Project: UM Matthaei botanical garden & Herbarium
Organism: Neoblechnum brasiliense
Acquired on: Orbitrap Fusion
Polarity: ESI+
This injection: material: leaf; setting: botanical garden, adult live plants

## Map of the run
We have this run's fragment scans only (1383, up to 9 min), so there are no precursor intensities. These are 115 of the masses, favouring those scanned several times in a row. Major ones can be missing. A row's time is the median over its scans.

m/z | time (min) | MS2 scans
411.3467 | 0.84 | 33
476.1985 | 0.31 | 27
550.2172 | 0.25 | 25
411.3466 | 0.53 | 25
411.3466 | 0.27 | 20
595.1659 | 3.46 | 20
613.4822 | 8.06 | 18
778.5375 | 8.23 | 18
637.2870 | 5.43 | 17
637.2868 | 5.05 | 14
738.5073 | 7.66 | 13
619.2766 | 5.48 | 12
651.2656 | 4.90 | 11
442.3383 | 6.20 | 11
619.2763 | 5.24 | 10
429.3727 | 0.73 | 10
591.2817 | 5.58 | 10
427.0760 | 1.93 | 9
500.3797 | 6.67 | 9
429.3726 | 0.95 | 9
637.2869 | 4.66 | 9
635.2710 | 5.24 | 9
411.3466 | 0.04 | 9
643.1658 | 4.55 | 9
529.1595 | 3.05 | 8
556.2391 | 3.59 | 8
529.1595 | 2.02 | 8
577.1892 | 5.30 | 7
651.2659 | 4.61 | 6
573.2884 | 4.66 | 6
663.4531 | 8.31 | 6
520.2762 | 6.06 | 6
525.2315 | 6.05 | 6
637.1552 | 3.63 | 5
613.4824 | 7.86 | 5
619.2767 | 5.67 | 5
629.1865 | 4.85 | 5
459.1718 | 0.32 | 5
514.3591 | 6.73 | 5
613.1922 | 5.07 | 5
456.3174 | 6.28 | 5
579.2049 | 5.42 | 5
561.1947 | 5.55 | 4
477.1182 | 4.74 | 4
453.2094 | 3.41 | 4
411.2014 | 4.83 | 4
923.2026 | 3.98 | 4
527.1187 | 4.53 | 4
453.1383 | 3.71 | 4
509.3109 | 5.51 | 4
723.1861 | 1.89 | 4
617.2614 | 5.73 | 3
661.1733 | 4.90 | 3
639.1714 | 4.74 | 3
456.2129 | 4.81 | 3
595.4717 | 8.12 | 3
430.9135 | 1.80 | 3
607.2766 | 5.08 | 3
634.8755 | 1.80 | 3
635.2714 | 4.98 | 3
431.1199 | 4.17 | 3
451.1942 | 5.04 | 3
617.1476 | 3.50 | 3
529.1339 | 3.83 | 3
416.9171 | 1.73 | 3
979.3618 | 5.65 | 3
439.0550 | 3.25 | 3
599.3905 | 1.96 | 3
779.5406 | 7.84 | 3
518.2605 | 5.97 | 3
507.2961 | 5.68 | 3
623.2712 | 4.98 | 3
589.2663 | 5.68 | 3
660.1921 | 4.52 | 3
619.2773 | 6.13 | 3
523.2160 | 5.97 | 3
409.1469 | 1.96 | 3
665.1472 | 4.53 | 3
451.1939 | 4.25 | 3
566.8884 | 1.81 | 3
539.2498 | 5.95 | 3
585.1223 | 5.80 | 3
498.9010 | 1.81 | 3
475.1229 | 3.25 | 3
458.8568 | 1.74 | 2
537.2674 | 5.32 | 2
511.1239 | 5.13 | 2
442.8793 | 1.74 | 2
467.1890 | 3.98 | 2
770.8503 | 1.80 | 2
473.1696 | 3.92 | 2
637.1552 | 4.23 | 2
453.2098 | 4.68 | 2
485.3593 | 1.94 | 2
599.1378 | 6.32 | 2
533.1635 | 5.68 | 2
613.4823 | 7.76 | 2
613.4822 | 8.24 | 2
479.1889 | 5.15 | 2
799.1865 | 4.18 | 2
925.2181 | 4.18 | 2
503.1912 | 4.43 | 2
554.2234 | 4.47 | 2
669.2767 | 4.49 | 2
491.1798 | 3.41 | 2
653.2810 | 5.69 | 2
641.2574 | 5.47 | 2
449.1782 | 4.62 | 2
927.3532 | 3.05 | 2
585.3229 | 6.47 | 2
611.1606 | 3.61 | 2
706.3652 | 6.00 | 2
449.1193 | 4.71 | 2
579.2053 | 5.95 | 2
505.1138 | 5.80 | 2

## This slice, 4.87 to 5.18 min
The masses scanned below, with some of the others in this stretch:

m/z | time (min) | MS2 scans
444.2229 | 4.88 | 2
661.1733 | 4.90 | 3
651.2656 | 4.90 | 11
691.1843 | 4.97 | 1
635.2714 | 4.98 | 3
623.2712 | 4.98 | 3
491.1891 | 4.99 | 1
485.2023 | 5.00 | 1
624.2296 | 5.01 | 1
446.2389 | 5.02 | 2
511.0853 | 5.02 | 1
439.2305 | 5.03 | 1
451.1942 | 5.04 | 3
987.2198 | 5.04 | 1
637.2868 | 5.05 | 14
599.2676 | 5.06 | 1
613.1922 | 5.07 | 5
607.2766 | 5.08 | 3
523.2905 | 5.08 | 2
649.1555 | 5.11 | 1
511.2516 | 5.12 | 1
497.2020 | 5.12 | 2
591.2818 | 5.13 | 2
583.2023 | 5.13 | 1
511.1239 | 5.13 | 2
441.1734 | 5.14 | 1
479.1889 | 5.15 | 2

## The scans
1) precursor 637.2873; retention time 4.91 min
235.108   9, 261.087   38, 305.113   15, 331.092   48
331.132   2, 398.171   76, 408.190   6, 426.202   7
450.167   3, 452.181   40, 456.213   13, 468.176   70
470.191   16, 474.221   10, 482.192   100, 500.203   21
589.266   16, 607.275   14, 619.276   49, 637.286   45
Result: Tentative composition C33H41N4O9+. (p = 0.56).
Assigned peaks:
637.286 C33H41N4O9+ (precursor)
619.276 C33H39N4O8+ (loss of H2O)
607.275 C32H39N4O8+ (loss of CH2O)
589.266 C32H37N4O7+ (loss of CH4O2)
500.203 C25H30N3O8+
482.192 C25H28N3O7+
474.221 C24H32N3O7+
470.191 C24H28N3O7+
468.176 C24H26N3O7+
456.213 C24H30N3O6+
452.181 C24H26N3O6+
426.202 C23H28N3O5+
408.190 C23H26N3O4+
398.171 C21H24N3O5+
331.092 C16H15N2O6+
305.113 C15H17N2O5+
261.087 C13H13N2O4+
235.108 C12H15N2O3+

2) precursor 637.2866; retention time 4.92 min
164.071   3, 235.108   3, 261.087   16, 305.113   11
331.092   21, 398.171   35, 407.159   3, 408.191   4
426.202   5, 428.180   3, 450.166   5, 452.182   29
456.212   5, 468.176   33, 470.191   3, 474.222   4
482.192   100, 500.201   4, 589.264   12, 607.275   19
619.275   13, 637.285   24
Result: Tentative composition C33H41N4O9+. (p = 0.56).
Assigned peaks:
637.285 C33H41N4O9+ (precursor)
619.275 C33H39N4O8+ (loss of H2O)
607.275 C32H39N4O8+ (loss of CH2O)
589.264 C32H37N4O7+ (loss of CH4O2)
482.192 C25H28N3O7+
468.176 C24H26N3O7+
456.212 C24H30N3O6+
452.182 C24H26N3O6+
450.166 C24H24N3O6+
426.202 C23H28N3O5+
408.191 C23H26N3O4+
398.171 C21H24N3O5+
331.092 C16H15N2O6+
305.113 C15H17N2O5+
261.087 C13H13N2O4+

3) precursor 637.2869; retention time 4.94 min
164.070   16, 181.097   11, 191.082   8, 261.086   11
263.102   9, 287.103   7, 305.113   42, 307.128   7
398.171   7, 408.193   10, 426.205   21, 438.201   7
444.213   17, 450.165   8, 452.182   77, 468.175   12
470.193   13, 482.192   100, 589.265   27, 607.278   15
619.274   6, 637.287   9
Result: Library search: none. Candidate ion formulas, none certain: C33H41N4O9+ 0.15. Mass differences fit CH2O to 607.278.

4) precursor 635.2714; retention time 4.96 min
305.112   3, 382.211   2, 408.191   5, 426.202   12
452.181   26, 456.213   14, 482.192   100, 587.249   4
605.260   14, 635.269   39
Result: Tentative composition C33H39N4O9+. (p = 0.66).
Assigned peaks:
635.269 C33H39N4O9+ (precursor)
605.260 C32H37N4O8+ (loss of CH2O)
482.192 C25H28N3O7+
456.213 C24H30N3O6+
452.181 C24H26N3O6+
426.202 C23H28N3O5+
408.191 C23H26N3O4+

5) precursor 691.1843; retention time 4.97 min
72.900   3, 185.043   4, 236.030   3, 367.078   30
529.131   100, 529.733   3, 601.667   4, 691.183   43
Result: The ion is C30H36NaO17+. (p = 0.97).
Assigned peaks:
691.183 C30H36NaO17+ (precursor)
529.131 C24H26NaO12+
367.078 C18H16NaO7+
185.043 C6H10NaO5+
Candidates for C30H36O17 [M+Na]+, with the chance of each:
COc1ccc(-c2oc3cc(COC4OC(CO)C(O)C(O)C4OC4OC(CO)C(O)C(O)C4O)cc(O)c3c(=O)c2O)cc1OC (0.12)
none of these (0.88)

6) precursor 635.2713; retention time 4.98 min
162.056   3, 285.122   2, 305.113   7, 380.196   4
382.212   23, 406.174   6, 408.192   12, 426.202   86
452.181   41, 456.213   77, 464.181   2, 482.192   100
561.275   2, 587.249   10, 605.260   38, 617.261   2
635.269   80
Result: Tentative composition C33H39N4O9+. (p = 0.66).
Assigned peaks:
635.269 C33H39N4O9+ (precursor)
605.260 C32H37N4O8+ (loss of CH2O)
587.249 C32H35N4O7+ (loss of CH4O2)
482.192 C25H28N3O7+
456.213 C24H30N3O6+
452.181 C24H26N3O6+
426.202 C23H28N3O5+
408.192 C23H26N3O4+
406.174 C23H24N3O4+
382.212 C22H28N3O3+
380.196 C22H26N3O3+
305.113 C15H17N2O5+

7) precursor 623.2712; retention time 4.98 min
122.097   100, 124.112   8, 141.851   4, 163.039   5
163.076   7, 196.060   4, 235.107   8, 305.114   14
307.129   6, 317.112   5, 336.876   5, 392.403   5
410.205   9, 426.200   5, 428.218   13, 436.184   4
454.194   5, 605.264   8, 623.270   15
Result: C32H39N4O9+; most likely C32H38N4O9 as [M+H]+. No structure assigned. A better scan would help confirm this. (p = 0.76).
Assigned peaks:
623.270 C32H39N4O9+ (precursor)
605.264 C32H37N4O8+ (loss of H2O)
428.218 C23H30N3O5+
317.112 C16H17N2O5+
307.129 C15H19N2O5+
305.114 C15H17N2O5+
235.107 C12H15N2O3+
196.060 C9H10NO4+
163.076 C10H11O2+
163.039 C9H7O3+
124.112 C8H14N+
122.097 C8H12N+

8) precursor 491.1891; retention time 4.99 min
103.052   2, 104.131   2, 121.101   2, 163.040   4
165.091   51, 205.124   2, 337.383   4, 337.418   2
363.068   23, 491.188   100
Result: Tentative composition C23H32NaO10+. (p = 0.51).
Assigned peaks:
491.188 C23H32NaO10+ (precursor)
363.068 C15H16NaO9+
165.091 C10H13O2+
163.040 C9H7O3+
121.101 C9H13+

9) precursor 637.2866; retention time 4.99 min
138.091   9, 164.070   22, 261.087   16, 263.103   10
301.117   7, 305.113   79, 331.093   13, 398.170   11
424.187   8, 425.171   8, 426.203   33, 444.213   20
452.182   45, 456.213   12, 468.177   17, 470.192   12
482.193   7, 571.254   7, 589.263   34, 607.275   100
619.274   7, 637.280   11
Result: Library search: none. Candidate ion formulas, none certain: C33H41N4O9+ 0.15. Mass differences fit CH2O to 607.275.

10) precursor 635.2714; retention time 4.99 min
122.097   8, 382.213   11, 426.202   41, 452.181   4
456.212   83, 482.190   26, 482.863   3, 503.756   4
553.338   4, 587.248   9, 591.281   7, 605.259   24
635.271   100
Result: C33H39N4O9+; most likely C33H38N4O9 as [M+H]+. No structure assigned. A better scan would help confirm this. (p = 0.85).
Assigned peaks:
635.271 C33H39N4O9+ (precursor)
605.259 C32H37N4O8+ (loss of CH2O)
591.281 C32H39N4O7+ (loss of CO2)
587.248 C32H35N4O7+ (loss of CH4O2)
482.190 C25H28N3O7+
456.212 C24H30N3O6+
452.181 C24H26N3O6+
426.202 C23H28N3O5+
382.213 C22H28N3O3+
122.097 C8H12N+

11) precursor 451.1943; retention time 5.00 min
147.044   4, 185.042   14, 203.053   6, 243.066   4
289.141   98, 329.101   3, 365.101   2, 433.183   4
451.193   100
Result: C21H32NaO9+; most likely C21H32O9 as [M+Na]+. No structure assigned. (p = 0.96).
Assigned peaks:
451.193 C21H32NaO9+ (precursor)
433.183 C21H30NaO8+ (loss of H2O)
289.141 C15H22NaO4+
243.066 C14H11O4+
203.053 C6H12NaO6+
185.042 C6H10NaO5+

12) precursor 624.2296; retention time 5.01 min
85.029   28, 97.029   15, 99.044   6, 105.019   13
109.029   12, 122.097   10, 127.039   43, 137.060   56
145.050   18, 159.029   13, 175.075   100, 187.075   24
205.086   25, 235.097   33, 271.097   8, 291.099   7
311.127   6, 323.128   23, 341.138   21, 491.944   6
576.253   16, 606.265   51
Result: C29H38NO14+; most likely C29H34O14 as [M+NH4]+. No structure assigned. (p = 0.98). Class: Lignan glycosides.
Assigned peaks:
341.138 C20H21O5+
323.128 C20H19O4+
311.127 C19H19O4+
271.097 C16H15O4+
235.097 C13H15O4+
205.086 C12H13O3+
187.075 C12H11O2+
175.075 C11H11O2+
159.029 C6H7O5+
145.050 C6H9O4+
137.060 C8H9O2+
127.039 C6H7O3+
109.029 C6H5O2+
105.019 C3H5O4+
99.044 C5H7O2+
97.029 C5H5O2+
85.029 C4H5O2+
Candidates for C29H34O14 [M+NH4]+, with the chance of each:
COc1cc(C2OCC3C(c4ccc(OC5OC(COC(=O)CC(=O)O)C(O)C(O)C5O)c(OC)c4)OCC23)ccc1O (in silico) (0.15)
none of these (0.85)

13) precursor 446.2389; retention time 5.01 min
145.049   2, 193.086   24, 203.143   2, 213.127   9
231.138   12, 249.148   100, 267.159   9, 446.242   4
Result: Appears at about the same time as scan 11, and the two masses fit one molecule, C21H32O9, as [M+Na]+ there and [M+NH4]+ here. The ion is then C21H36NO9+.
Assigned peaks:
446.242 C21H36NO9+ (precursor)
267.159 C15H23O4+
249.148 C15H21O3+
231.138 C15H19O2+
213.127 C15H17O+
193.086 C11H13O3+

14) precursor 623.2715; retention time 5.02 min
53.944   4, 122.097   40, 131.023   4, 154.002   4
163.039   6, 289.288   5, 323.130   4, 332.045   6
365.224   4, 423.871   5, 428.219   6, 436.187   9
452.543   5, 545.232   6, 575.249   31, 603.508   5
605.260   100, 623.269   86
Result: C32H39N4O9+; most likely C32H38N4O9 as [M+H]+. No structure assigned. A better scan would help confirm this. (p = 0.76).
Assigned peaks:
623.269 C32H39N4O9+ (precursor)
605.260 C32H37N4O8+ (loss of H2O)
575.249 C31H35N4O7+ (loss of CH4O2)
436.187 C24H26N3O5+
428.219 C23H30N3O5+
365.224 C23H29N2O2+
163.039 C9H7O3+
122.097 C8H12N+

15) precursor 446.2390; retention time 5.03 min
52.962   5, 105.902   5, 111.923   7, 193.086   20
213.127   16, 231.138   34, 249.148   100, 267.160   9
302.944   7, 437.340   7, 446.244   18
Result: Comes out with scan 11, and together they fit one molecule, C21H32O9, as [M+Na]+ there and [M+NH4]+ here. That would make the ion C21H36NO9+.
Assigned peaks:
267.160 C15H23O4+
249.148 C15H21O3+
231.138 C15H19O2+
213.127 C15H17O+
193.086 C11H13O3+

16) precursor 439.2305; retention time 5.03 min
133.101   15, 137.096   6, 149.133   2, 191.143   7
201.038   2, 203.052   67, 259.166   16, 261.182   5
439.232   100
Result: C21H36NaO8+; most likely C21H36O8 as [M+Na]+. No structure assigned. (p = 0.99).
Assigned peaks:
439.232 C21H36NaO8+ (precursor)
261.182 C15H26NaO2+
259.166 C15H24NaO2+
203.052 C6H12NaO6+
191.143 C13H19O+
137.096 C9H13O+
133.101 C10H13+

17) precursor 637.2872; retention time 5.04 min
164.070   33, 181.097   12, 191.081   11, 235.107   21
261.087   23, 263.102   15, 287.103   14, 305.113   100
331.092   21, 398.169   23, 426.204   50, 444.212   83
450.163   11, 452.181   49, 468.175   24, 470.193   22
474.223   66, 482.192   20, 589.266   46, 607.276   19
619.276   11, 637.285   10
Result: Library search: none. Candidate ion formulas, none certain: C33H41N4O9+ 0.14. Mass differences fit H2O to 619.276, CH2O to 607.276.

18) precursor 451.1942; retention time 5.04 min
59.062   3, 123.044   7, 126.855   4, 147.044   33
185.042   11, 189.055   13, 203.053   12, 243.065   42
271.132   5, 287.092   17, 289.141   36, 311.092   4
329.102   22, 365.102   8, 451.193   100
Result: C21H32NaO9+; most likely C21H32O9 as [M+Na]+. No structure assigned. (p = 0.87).
Assigned peaks:
451.193 C21H32NaO9+ (precursor)
289.141 C15H22NaO4+
243.065 C14H11O4+
203.053 C6H12NaO6+
189.055 C11H9O3+
185.042 C6H10NaO5+
147.044 C9H7O2+
123.044 C7H7O2+

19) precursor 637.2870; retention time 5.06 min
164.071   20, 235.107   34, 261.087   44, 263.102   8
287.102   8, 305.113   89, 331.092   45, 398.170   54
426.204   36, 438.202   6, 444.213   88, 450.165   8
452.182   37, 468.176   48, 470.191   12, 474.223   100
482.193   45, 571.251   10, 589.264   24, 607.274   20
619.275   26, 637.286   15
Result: Tentative composition C33H41N4O9+. A better scan would help confirm this. (p = 0.68).
Assigned peaks:
637.286 C33H41N4O9+ (precursor)
619.275 C33H39N4O8+ (loss of H2O)
607.274 C32H39N4O8+ (loss of CH2O)
589.264 C32H37N4O7+ (loss of CH4O2)
482.193 C25H28N3O7+
474.223 C24H32N3O7+
470.191 C24H28N3O7+
468.176 C24H26N3O7+
452.182 C24H26N3O6+
450.165 C24H24N3O6+
444.213 C23H30N3O6+
438.202 C24H28N3O5+
398.170 C21H24N3O5+
331.092 C16H15N2O6+
305.113 C15H17N2O5+
287.102 C15H15N2O4+
263.102 C13H15N2O4+
261.087 C13H13N2O4+
235.107 C12H15N2O3+
164.071 C9H10NO2+

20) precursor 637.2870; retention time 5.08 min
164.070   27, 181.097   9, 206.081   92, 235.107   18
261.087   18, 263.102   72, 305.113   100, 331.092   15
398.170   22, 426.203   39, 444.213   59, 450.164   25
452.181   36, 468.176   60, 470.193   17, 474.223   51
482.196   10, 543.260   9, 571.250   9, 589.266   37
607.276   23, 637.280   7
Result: Tentative composition C33H41N4O9+. A better scan would help confirm this. (p = 0.77).
Assigned peaks:
637.280 C33H41N4O9+ (precursor)
607.276 C32H39N4O8+ (loss of CH2O)
589.266 C32H37N4O7+ (loss of CH4O2)
482.196 C30H28NO5+
474.223 C24H32N3O7+
470.193 C24H28N3O7+
468.176 C24H26N3O7+
452.181 C24H26N3O6+
450.164 C24H24N3O6+
444.213 C23H30N3O6+
426.203 C23H28N3O5+
398.170 C21H24N3O5+
331.092 C16H15N2O6+
305.113 C15H17N2O5+
263.102 C13H15N2O4+
261.087 C13H13N2O4+
235.107 C12H15N2O3+
206.081 C11H12NO3+
181.097 C9H13N2O2+
164.070 C9H10NO2+

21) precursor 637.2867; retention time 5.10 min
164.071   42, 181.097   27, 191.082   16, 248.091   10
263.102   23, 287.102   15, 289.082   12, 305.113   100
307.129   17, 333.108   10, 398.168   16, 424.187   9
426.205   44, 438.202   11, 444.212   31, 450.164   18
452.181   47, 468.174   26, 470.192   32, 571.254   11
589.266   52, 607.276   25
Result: C33H41N4O9+; most likely C33H40N4O9 as [M+H]+. No structure assigned. A better scan would help confirm this. (p = 0.75).
Assigned peaks:
607.276 C32H39N4O8+ (loss of CH2O)
589.266 C32H37N4O7+ (loss of CH4O2)
571.254 C32H35N4O6+
470.192 C24H28N3O7+
468.174 C24H26N3O7+
452.181 C24H26N3O6+
450.164 C21H26N2O9+•
444.212 C23H30N3O6+
438.202 C24H28N3O5+
426.205 C28H28NO3+
424.187 C23H26N3O5+
333.108 C16H17N2O6+
307.129 C15H19N2O5+
305.113 C15H17N2O5+
289.082 C14H13N2O5+
287.102 C15H15N2O4+
263.102 C13H15N2O4+
248.091 C13H14NO4+
191.082 C10H11N2O2+
181.097 C9H13N2O2+
164.071 C9H10NO2+

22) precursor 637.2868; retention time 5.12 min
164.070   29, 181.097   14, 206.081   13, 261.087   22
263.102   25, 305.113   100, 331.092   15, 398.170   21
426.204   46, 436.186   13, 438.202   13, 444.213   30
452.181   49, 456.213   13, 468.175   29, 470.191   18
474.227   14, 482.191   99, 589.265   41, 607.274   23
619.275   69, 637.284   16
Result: C33H41N4O9+; most likely C33H40N4O9 as [M+H]+. No structure assigned. A better scan would help confirm this. (p = 0.75).
Assigned peaks:
637.284 C33H41N4O9+ (precursor)
619.275 C33H39N4O8+ (loss of H2O)
607.274 C32H39N4O8+ (loss of CH2O)
589.265 C32H37N4O7+ (loss of CH4O2)
482.191 C25H28N3O7+
474.227 C29H32NO5+
470.191 C24H28N3O7+
468.175 C24H26N3O7+
456.213 C24H30N3O6+
452.181 C24H26N3O6+
444.213 C23H30N3O6+
438.202 C24H28N3O5+
436.186 C24H26N3O5+
398.170 C21H24N3O5+
331.092 C16H15N2O6+
305.113 C15H17N2O5+
263.102 C13H15N2O4+
261.087 C13H13N2O4+
206.081 C11H12NO3+
181.097 C9H13N2O2+
164.070 C9H10NO2+

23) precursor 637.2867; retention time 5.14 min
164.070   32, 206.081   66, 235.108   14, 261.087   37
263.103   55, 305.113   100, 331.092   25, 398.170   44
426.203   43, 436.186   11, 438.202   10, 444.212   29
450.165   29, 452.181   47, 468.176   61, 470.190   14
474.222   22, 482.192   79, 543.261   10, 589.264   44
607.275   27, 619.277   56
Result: C33H41N4O9+; most likely C33H40N4O9 as [M+H]+. No structure assigned. A better scan would help confirm this. (p = 0.75).
Assigned peaks:
619.277 C33H39N4O8+ (loss of H2O)
607.275 C32H39N4O8+ (loss of CH2O)
589.264 C32H37N4O7+ (loss of CH4O2)
482.192 C25H28N3O7+
474.222 C24H32N3O7+
470.190 C24H28N3O7+
468.176 C24H26N3O7+
452.181 C24H26N3O6+
450.165 C24H24N3O6+
444.212 C23H30N3O6+
438.202 C24H28N3O5+
436.186 C24H26N3O5+
426.203 C23H28N3O5+
398.170 C21H24N3O5+
331.092 C16H15N2O6+
305.113 C15H17N2O5+
263.103 C13H15N2O4+
261.087 C13H13N2O4+
235.108 C12H15N2O3+
206.081 C11H12NO3+
164.070 C9H10NO2+

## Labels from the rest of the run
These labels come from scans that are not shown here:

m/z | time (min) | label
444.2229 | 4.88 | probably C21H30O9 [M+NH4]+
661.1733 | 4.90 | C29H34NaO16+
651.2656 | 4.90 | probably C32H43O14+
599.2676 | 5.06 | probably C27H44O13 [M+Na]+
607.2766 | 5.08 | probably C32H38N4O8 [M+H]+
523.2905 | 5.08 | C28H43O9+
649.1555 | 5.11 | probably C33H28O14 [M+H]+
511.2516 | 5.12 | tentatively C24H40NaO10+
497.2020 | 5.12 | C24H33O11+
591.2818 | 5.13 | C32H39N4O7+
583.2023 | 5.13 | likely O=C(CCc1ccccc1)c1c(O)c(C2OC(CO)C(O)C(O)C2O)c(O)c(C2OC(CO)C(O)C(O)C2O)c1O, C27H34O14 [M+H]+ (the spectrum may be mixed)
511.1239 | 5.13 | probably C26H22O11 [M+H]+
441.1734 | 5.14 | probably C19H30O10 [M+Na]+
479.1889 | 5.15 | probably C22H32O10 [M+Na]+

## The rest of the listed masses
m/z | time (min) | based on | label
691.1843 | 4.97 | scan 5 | C30H36NaO17+
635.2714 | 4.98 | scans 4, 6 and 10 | probably C33H38N4O9 [M+H]+
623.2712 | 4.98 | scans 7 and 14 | probably C32H38N4O9 [M+H]+
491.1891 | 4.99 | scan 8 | tentatively C23H32NaO10+
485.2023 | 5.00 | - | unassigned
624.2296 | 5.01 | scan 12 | probably C29H34O14 [M+NH4]+
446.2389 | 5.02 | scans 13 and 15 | probably C21H32O9 [M+NH4]+
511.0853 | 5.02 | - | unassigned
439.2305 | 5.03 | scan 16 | probably C21H36O8 [M+Na]+
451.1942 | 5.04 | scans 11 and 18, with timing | probably [M+Na]+ of the molecule that gives 446.2389 (C21H32O9)
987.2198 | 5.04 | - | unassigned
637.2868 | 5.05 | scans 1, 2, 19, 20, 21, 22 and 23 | probably C33H40N4O9 [M+H]+
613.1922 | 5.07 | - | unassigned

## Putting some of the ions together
- At 5.02 min, 2 masses probably come from one molecule, C21H32O9: 446.2389 [M+NH4]+ and 451.1942 [M+Na]+.